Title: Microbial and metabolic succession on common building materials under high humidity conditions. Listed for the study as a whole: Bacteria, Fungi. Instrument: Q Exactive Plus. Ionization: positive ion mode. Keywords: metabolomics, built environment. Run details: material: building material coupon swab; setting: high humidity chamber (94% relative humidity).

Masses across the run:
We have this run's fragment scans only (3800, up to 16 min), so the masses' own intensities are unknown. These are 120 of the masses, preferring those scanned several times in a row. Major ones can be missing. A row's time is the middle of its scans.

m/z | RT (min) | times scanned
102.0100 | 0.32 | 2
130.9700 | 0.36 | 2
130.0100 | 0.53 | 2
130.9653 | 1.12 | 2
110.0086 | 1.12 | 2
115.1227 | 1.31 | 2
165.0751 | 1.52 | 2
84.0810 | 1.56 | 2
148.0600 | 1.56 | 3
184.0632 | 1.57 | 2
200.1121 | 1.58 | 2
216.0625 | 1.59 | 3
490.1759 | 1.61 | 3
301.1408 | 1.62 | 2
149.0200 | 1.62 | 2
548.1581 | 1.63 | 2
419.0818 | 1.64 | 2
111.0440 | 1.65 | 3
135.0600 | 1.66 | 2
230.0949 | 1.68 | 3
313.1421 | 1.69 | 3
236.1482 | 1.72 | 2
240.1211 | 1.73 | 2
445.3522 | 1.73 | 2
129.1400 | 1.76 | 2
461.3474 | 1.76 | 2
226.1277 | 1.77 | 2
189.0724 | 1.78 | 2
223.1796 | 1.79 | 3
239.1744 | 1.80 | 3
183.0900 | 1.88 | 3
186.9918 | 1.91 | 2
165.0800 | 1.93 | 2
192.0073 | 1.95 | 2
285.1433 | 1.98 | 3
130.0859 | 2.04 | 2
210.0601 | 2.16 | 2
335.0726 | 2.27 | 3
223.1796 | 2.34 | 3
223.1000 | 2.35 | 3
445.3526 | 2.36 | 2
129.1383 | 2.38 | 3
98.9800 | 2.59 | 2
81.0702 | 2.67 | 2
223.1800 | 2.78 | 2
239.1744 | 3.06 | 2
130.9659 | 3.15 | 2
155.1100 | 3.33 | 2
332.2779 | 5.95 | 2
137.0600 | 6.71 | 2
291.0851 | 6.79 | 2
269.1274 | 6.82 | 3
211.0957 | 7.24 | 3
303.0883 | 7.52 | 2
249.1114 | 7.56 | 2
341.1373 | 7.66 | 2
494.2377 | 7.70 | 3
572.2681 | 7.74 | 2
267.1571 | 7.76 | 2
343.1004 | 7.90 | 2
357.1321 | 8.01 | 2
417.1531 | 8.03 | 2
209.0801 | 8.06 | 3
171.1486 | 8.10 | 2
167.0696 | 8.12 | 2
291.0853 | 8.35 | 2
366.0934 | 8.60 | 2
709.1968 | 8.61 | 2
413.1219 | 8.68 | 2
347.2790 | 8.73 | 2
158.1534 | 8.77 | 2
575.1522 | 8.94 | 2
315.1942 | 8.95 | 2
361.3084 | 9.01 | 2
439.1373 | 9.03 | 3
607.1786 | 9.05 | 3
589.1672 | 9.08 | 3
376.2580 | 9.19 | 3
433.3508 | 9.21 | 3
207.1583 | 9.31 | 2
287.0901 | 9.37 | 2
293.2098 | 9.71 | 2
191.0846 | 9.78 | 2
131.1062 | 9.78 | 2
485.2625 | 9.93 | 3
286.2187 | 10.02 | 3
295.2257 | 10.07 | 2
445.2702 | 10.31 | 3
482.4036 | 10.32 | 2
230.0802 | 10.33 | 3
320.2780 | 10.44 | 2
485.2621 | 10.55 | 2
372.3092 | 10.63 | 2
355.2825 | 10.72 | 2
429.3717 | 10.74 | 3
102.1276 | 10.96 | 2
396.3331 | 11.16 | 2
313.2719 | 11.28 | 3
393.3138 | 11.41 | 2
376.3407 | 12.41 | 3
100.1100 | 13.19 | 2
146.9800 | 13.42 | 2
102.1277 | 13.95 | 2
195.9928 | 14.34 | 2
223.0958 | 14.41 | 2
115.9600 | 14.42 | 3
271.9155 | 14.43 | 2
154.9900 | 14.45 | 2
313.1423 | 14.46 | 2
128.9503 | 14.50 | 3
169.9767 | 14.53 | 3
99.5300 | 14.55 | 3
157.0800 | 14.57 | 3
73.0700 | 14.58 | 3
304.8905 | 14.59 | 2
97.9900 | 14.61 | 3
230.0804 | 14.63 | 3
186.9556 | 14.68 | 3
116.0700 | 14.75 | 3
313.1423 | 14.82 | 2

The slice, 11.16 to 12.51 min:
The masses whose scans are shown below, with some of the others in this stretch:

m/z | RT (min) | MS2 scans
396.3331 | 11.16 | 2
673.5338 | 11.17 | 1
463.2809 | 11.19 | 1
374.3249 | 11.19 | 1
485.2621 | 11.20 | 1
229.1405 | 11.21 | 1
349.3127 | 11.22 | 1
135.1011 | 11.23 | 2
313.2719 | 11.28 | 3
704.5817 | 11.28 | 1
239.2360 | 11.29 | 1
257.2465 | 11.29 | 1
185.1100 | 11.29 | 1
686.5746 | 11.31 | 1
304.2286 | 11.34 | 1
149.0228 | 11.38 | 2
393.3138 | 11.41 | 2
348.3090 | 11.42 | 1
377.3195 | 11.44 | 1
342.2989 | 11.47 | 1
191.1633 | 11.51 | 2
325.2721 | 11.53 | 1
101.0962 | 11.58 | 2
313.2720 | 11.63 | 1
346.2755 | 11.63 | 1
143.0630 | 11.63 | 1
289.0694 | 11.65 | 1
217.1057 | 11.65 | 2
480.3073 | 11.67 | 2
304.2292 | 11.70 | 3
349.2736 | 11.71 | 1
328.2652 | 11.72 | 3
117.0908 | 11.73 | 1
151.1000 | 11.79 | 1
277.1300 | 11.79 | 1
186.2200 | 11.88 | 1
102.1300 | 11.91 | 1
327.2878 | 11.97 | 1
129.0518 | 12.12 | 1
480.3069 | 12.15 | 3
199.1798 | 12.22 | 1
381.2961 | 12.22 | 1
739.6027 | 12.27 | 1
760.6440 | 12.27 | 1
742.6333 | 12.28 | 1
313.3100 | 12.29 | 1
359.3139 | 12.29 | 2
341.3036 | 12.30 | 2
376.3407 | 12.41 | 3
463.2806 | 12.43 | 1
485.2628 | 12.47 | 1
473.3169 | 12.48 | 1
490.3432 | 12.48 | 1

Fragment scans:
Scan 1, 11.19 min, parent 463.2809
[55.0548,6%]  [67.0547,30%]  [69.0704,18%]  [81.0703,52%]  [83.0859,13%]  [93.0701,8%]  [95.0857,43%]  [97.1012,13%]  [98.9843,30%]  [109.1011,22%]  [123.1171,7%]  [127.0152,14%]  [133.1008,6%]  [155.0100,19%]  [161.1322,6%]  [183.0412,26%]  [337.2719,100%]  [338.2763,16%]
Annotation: Likely formula C23H43O7P ([M+H]+, ion C23H44O7P+). Likely class: Glycerophospholipids.
Annotated peaks:
337.2719 C21H37O3+
183.0412 C5H12O5P+
161.1322 C12H17+
155.0100 C3H8O5P+
133.1008 C10H13+
127.0152 C2H8O4P+
123.1171 C9H15+
109.1011 C8H13+
98.9843 H4O4P+
97.1012 C7H13+
95.0857 C7H11+
93.0701 C7H9+
83.0859 C6H11+
81.0703 C6H9+
69.0704 C5H9+
67.0547 C5H7+
55.0548 C4H7+
Candidates for C23H43O7P [M+H]+, with the chance of each:
CCCCCC=CCC=CCCCCCCCC(=O)OCC(O)COP(=O)(O)OCC, p=51%
CCCCCC=CCC=CCCCCCCCC(=O)OC(CO)COP(=O)(O)OCC (in silico), p=3%
none of these, p=46%

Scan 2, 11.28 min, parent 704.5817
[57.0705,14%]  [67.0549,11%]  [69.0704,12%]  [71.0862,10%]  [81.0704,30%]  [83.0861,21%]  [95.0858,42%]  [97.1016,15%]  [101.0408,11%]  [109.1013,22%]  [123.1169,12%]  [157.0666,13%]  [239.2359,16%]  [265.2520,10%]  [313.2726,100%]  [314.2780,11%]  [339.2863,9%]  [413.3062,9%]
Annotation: By mass alone: 123.1169 C9H15+, 109.1013 C8H13+, 97.1016 C7H13+, 95.0858 C7H11+, 83.0861 C6H11+, 81.0704 C6H9+, 71.0862 C5H11+, 69.0704 C5H9+, 67.0549 C5H7+, 57.0705 C4H9+. No formula scored well. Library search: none.

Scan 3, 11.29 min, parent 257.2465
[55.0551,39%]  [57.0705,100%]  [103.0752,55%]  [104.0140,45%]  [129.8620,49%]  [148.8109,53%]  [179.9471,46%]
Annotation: Likely formula C16H32O2 ([M+H]+, ion C16H33O2+).
Annotated peaks:
103.0752 C5H11O2+
57.0705 C4H9+
55.0551 C4H7+

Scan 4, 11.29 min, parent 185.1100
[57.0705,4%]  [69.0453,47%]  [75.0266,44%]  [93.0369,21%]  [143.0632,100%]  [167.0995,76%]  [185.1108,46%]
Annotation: Neutral losses: H2O to 167.0995, C3H6 to 143.0632. By mass alone: 69.0453 C3H5N2+. No formula scored well. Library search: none.

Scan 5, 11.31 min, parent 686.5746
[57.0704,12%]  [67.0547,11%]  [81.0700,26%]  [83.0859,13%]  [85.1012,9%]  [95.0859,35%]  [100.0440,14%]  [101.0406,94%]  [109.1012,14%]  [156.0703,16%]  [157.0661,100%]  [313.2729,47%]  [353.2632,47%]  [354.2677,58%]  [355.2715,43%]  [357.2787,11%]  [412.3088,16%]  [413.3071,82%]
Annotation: By mass alone: 109.1012 C8H13+, 95.0859 C7H11+, 85.1012 C6H13+, 83.0859 C6H11+, 81.0700 C6H9+, 67.0547 C5H7+, 57.0704 C4H9+. No formula scored well. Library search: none.

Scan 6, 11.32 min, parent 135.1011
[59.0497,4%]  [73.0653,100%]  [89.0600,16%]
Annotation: Likely 2-(2-Ethoxyethoxy)ethanol, CCOCCOCCO (C6H14O3, [M+H]+). Likely class: Organooxygen compounds.
Annotated peaks:
89.0600 C4H9O2+
73.0653 C4H9O+ from *CCOCC
59.0497 C3H7O+
Candidates for C6H14O3 [M+H]+, with the chance of each:
2-(2-Ethoxyethoxy)ethanol, CCOCCOCCO, p=80%
none of these, p=20%

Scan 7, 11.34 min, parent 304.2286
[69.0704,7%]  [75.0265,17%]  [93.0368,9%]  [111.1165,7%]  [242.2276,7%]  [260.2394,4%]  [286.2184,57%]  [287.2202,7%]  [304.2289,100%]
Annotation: Neutral losses: H2O to 286.2184. By mass alone: 111.1165 C8H15+, 69.0704 C5H9+. Tentative formulas, best first: C16H34NO2S+ 0.39. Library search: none.

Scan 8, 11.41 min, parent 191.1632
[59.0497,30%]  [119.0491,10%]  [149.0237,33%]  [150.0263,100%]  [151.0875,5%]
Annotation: Best ion formula, uncertain: C10H23O3+. Much of the strong signal is not assigned to this ion.

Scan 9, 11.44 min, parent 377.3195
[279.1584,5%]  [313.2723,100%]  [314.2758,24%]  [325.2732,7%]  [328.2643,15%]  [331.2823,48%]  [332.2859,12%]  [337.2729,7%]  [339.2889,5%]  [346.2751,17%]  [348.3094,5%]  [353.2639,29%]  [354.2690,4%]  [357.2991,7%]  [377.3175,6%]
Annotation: Best ion formula, uncertain: C28H41+. This scan alone may not settle the call. Much of the strong signal is not assigned to this ion.

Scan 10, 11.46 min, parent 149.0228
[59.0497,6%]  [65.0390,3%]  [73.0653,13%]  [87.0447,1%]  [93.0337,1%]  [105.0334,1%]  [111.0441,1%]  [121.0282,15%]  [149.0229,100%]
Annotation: Ion formula C8H5O3+; adduct and structure open.

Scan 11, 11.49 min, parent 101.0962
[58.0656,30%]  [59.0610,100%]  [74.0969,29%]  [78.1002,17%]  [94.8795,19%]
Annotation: Best ion formula, uncertain: C6H13O+. This scan alone may not settle the call. Much of the strong signal is not assigned to this ion.

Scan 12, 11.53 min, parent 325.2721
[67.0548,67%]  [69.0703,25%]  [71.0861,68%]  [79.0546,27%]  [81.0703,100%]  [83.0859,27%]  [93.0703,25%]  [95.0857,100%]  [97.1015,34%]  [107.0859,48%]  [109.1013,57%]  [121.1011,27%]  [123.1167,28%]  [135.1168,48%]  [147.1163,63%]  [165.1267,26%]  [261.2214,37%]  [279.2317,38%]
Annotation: Likely formula C20H36O3 ([M+H]+, ion C20H37O3+). Likely class: Fatty Acyls.
Annotated peaks:
279.2317 C18H31O2+
261.2214 C18H29O+
165.1267 C11H17O+
147.1163 C11H15+
135.1168 C10H15+
123.1167 C9H15+
121.1011 C9H13+
109.1013 C8H13+
107.0859 C8H11+
97.1015 C7H13+
95.0857 C7H11+
93.0703 C7H9+
83.0859 C6H11+
81.0703 C6H9+
79.0546 C6H7+
71.0861 C5H11+
69.0703 C5H9+
67.0548 C5H7+

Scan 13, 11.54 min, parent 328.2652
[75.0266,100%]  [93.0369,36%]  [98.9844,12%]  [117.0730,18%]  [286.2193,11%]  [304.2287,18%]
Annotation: Neutral losses: C3H6 to 286.2193. Tentative formulas, best first: C19H38NOS+ 0.47. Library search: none.

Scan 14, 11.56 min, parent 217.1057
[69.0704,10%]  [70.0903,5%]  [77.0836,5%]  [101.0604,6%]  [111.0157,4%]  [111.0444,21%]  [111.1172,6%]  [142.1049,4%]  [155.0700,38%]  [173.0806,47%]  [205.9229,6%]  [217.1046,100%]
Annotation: Tentative formulas, best first: C10H17O5+ 0.63. Top candidate: [M+H]+ of C10H16O5. If C10H17O5+: assigned ions: 173.0806 C8H13O4+, 155.0700 C8H11O3+, 111.1172 C8H15+, 111.0444 C6H7O2+, 101.0604 C5H9O2+, 69.0704 C5H9+. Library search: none.

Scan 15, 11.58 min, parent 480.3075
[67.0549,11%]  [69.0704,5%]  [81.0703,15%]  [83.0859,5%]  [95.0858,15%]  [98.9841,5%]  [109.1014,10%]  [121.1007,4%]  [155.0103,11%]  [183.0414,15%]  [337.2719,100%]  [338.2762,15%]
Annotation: Tentatively CCCCCC=CCC=CCCCCCCCC(=O)OCC(O)COP(=O)(O)OCC or a related isomer (C23H43O7P, [M+NH4]+).
Annotated peaks:
337.2719 C21H37O3+
183.0414 C5H12O5P+
155.0103 C3H8O5P+
121.1007 C9H13+
109.1014 C8H13+
98.9841 H4O4P+
95.0858 C7H11+
83.0859 C6H11+
81.0703 C6H9+
69.0704 C5H9+
67.0549 C5H7+
Candidates for C23H43O7P [M+NH4]+, with the chance of each:
CCCCCC=CCC=CCCCCCCCC(=O)OCC(O)COP(=O)(O)OCC, p=37%
CCCCCC=CCC=CCCCCCCCC(=O)OC(CO)COP(=O)(O)OCC (in silico), p=4%
none of these, p=59%

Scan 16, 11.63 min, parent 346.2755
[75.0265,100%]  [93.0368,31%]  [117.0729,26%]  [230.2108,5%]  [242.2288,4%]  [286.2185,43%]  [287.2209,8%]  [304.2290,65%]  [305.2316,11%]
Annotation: Neutral losses: C3H6 to 304.2290. Tentative formulas, best first: C19H40NO2S+ 0.12. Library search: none.

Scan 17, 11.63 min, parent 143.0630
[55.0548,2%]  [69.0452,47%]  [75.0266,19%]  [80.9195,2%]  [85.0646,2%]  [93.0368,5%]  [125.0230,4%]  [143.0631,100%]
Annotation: Likely formula C6H10N2S ([M+H]+, ion C6H11N2S+). This scan alone may not settle the call.
Annotated peaks:
143.0631 precursor
75.0266 C3H7S+
69.0452 C3H5N2+
55.0548 C4H7+

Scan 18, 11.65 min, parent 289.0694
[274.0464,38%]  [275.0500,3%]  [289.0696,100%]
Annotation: Likely formula C15H12O6 ([M+H]+, ion C15H13O6+).
Annotated peaks:
289.0696 precursor
274.0464 C14H10O6+•

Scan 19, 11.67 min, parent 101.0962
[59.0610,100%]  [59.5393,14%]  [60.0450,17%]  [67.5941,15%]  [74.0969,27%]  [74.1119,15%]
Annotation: Best ion formula, uncertain: C6H13O+. May be an in-source fragment. Much of the strong signal is not assigned to this ion.

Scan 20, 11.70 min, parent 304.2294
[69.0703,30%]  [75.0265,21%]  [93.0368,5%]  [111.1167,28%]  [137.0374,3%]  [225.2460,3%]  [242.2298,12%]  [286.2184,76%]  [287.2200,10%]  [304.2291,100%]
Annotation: Tentative formulas, best first: C16H34NO2S+ 0.51. Top candidate: [M+H]+ of C16H33NO2S. If C16H34NO2S+: peaks explained: 286.2184 C16H32NOS+, 111.1167 C8H15+, 93.0368 C3H9OS+, 75.0265 C3H7S+, 69.0703 C5H9+. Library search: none.

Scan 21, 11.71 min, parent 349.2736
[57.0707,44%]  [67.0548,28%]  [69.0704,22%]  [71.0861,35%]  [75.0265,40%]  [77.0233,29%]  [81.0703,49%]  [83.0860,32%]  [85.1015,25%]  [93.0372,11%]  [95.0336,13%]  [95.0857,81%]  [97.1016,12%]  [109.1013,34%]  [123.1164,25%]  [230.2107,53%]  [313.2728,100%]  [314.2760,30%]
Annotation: Best ion formula, uncertain: C22H37O3+. This scan alone may not settle the call.
Annotated peaks:
123.1164 C9H15+
109.1013 C8H13+
97.1016 C7H13+
95.0857 C7H11+
85.1015 C6H13+
83.0860 C6H11+
81.0703 C6H9+
77.0233 C2H5O3+
71.0861 C5H11+
69.0704 C5H9+
67.0548 C5H7+
57.0707 C4H9+

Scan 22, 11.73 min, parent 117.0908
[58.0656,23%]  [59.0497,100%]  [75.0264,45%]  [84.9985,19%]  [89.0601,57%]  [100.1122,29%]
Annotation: Best ion formula, uncertain: C6H13O2+. May be an in-source fragment.
Annotated peaks:
89.0601 C4H9O2+
59.0497 C3H7O+

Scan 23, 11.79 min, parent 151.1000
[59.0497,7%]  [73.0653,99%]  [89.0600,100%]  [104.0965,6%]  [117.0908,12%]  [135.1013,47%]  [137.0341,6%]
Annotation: No formula scored well. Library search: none.

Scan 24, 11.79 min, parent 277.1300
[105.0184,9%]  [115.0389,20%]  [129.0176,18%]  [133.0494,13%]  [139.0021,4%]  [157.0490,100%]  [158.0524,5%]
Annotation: By mass alone: 115.0389 C5H7O3+, 105.0184 C3H5O4+. No formula scored well. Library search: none.

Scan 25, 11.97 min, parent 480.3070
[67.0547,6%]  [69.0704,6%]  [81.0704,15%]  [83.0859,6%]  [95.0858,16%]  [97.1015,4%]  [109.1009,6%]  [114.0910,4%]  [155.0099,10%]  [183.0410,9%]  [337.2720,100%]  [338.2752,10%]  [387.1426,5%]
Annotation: Tentatively CCCCCC=CCC=CCCCCCCCC(=O)OCC(O)COP(=O)(O)OCC or a related isomer (C23H43O7P, [M+NH4]+). Likely class: Glycerophospholipids.
Annotated peaks:
337.2720 C21H37O3+
183.0410 C5H12O5P+
155.0099 C3H8O5P+
109.1009 C8H13+
97.1015 C7H13+
95.0858 C7H11+
83.0859 C6H11+
81.0704 C6H9+
69.0704 C5H9+
67.0547 C5H7+
Candidates for C23H43O7P [M+NH4]+, with the chance of each:
CCCCCC=CCC=CCCCCCCCC(=O)OCC(O)COP(=O)(O)OCC, p=36%
CCCCCC=CCC=CCCCCCCCC(=O)OC(CO)COP(=O)(O)OCC (in silico), p=4%
none of these, p=60%

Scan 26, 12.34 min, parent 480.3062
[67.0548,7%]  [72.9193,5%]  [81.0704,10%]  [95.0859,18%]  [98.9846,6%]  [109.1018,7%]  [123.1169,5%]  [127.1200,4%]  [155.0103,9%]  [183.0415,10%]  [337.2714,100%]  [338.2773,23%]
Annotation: Ion formula C23H47NO7P+; adduct and structure open.

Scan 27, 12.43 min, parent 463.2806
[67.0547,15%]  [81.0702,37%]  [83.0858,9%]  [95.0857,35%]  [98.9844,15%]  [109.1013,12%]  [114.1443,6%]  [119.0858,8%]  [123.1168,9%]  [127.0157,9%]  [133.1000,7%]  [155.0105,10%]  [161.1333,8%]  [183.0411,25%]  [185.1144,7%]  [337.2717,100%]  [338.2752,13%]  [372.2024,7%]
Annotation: Tentatively CCCCCC=CCC=CCCCCCCCC(=O)OCC(O)COP(=O)(O)OCC or a related isomer (C23H43O7P, [M+H]+).
Annotated peaks:
337.2717 C21H37O3+
183.0411 C5H12O5P+
161.1333 C12H17+
155.0105 C3H8O5P+
127.0157 C2H8O4P+
123.1168 C9H15+
119.0858 C9H11+
109.1013 C8H13+
98.9844 H4O4P+
95.0857 C7H11+
83.0858 C6H11+
81.0702 C6H9+
67.0547 C5H7+
Candidates for C23H43O7P [M+H]+, with the chance of each:
CCCCCC=CCC=CCCCCCCCC(=O)OCC(O)COP(=O)(O)OCC, p=31%
CCCCCC=CCC=CCCCCCCCC(=O)OC(CO)COP(=O)(O)OCC (in silico), p=3%
none of these, p=66%

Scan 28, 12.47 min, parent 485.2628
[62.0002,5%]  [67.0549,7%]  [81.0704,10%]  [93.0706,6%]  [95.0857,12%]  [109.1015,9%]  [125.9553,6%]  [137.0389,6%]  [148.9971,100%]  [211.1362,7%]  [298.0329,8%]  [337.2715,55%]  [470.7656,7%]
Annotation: Tentatively CCCCCC=CCC=CCCCCCCCC(=O)OCC(O)COP(=O)(O)OCC or a related isomer (C23H43O7P, [M+Na]+). Likely class: Glycerophospholipids.
Annotated peaks:
337.2715 C19H38NaO3+
148.9971 C2H7NaO4P+
109.1015 C8H13+
95.0857 C7H11+
93.0706 C7H9+
81.0704 C6H9+
67.0549 C5H7+
Candidates for C23H43O7P [M+Na]+, with the chance of each:
CCCCCC=CCC=CCCCCCCCC(=O)OCC(O)COP(=O)(O)OCC, p=20%
CCCCCC=CCC=CCCCCCCCC(=O)OCC(O)COP(=O)(OC)OC (in silico), p=8%
none of these, p=72%

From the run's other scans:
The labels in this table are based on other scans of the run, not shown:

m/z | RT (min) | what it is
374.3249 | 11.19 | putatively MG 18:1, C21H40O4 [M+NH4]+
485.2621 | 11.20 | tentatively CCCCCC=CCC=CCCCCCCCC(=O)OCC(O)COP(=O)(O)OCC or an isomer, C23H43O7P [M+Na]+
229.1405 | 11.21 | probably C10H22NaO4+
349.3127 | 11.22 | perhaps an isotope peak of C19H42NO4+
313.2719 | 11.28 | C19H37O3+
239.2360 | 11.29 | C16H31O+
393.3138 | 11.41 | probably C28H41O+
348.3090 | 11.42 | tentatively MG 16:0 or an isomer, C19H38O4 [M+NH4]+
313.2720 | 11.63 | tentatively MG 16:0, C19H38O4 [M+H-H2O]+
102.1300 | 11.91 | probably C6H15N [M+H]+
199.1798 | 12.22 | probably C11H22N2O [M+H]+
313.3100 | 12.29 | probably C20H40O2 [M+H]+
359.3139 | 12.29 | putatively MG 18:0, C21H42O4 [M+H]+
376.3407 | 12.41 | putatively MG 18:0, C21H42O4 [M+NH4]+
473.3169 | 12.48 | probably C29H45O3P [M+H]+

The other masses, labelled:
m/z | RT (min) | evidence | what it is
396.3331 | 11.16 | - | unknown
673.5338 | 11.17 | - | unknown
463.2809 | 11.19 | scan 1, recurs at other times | probably C23H43O7P [M+H]+ (perhaps background, or a peak's tail)
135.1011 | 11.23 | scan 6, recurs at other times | likely 2-(2-Ethoxyethoxy)ethanol, C6H14O3 [M+H]+, usually a lab contaminant (perhaps background, or a peak's tail)
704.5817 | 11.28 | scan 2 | unknown
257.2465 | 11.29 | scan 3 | probably C16H32O2 [M+H]+
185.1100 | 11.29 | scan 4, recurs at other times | unknown (perhaps background, or a peak's tail)
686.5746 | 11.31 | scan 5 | unknown
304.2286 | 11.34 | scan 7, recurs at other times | unknown (perhaps background, or a peak's tail)
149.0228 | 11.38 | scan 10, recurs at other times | probably C8H5O3+ (perhaps background, or a peak's tail)
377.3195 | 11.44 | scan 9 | tentatively C28H41+ (the spectrum may be mixed)
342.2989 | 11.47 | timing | probably [M+NH4]+ of the molecule that gives 325.2721 (C20H36O3)
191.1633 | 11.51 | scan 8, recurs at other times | tentatively C10H23O3+ (the spectrum may be mixed) (perhaps background, or a peak's tail)
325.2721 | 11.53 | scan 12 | probably C20H36O3 [M+H]+
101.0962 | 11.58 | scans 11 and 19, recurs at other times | tentatively C6H13O+ (the spectrum may be mixed) (perhaps background, or a peak's tail)
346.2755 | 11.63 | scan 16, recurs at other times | unknown (perhaps background, or a peak's tail)
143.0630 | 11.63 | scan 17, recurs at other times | probably C6H10N2S [M+H]+ (perhaps background, or a peak's tail)
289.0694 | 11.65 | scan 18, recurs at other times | probably C15H12O6 [M+H]+ (perhaps background, or a peak's tail)
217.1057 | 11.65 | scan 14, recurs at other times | unknown (perhaps background, or a peak's tail)
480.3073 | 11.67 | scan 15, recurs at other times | tentatively CCCCCC=CCC=CCCCCCCCC(=O)OCC(O)COP(=O)(O)OCC or an isomer, C23H43O7P [M+NH4]+ (perhaps background, or a peak's tail)
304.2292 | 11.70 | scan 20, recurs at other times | unknown (perhaps background, or a peak's tail)
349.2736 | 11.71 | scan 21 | tentatively C22H37O3+
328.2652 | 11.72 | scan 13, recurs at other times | unknown (perhaps background, or a peak's tail)
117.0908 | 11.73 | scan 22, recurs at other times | tentatively C6H13O2+ (perhaps background, or a peak's tail)
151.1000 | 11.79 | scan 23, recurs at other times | unknown (perhaps background, or a peak's tail)
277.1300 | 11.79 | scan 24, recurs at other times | unknown (perhaps background, or a peak's tail)
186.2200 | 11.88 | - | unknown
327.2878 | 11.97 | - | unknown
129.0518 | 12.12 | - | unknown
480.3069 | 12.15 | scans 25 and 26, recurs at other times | tentatively CCCCCC=CCC=CCCCCCCCC(=O)OCC(O)COP(=O)(O)OCC or an isomer, C23H43O7P [M+NH4]+ (perhaps background, or a peak's tail)
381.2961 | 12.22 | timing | probably [M+Na]+ of the molecule that gives 359.3139 (putatively MG 18:0)
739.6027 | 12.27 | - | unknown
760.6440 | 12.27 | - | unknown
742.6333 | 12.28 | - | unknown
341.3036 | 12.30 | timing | probably [M+H-H2O]+ of the molecule that gives 359.3139 (putatively MG 18:0)
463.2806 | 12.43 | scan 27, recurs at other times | tentatively CCCCCC=CCC=CCCCCCCCC(=O)OCC(O)COP(=O)(O)OCC or an isomer, C23H43O7P [M+H]+ (perhaps background, or a peak's tail)
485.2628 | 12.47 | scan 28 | tentatively CCCCCC=CCC=CCCCCCCCC(=O)OCC(O)COP(=O)(O)OCC or an isomer, C23H43O7P [M+Na]+
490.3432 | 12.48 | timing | probably [M+NH4]+ of the molecule that gives 473.3169 (C29H45O3P)

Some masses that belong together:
- At 11.53 min, 2 masses probably come from one molecule, C20H36O3: 325.2721 [M+H]+ and 342.2989 [M+NH4]+.
- At 12.29 min, 3 masses probably come from one molecule, putatively MG 18:0 (C21H42O4): 359.3139 [M+H]+, 381.2961 [M+Na]+ and 341.3036 [M+H-H2O]+.
- At 12.48 min, 2 masses probably come from one molecule, C29H45O3P: 473.3169 [M+H]+ and 490.3432 [M+NH4]+.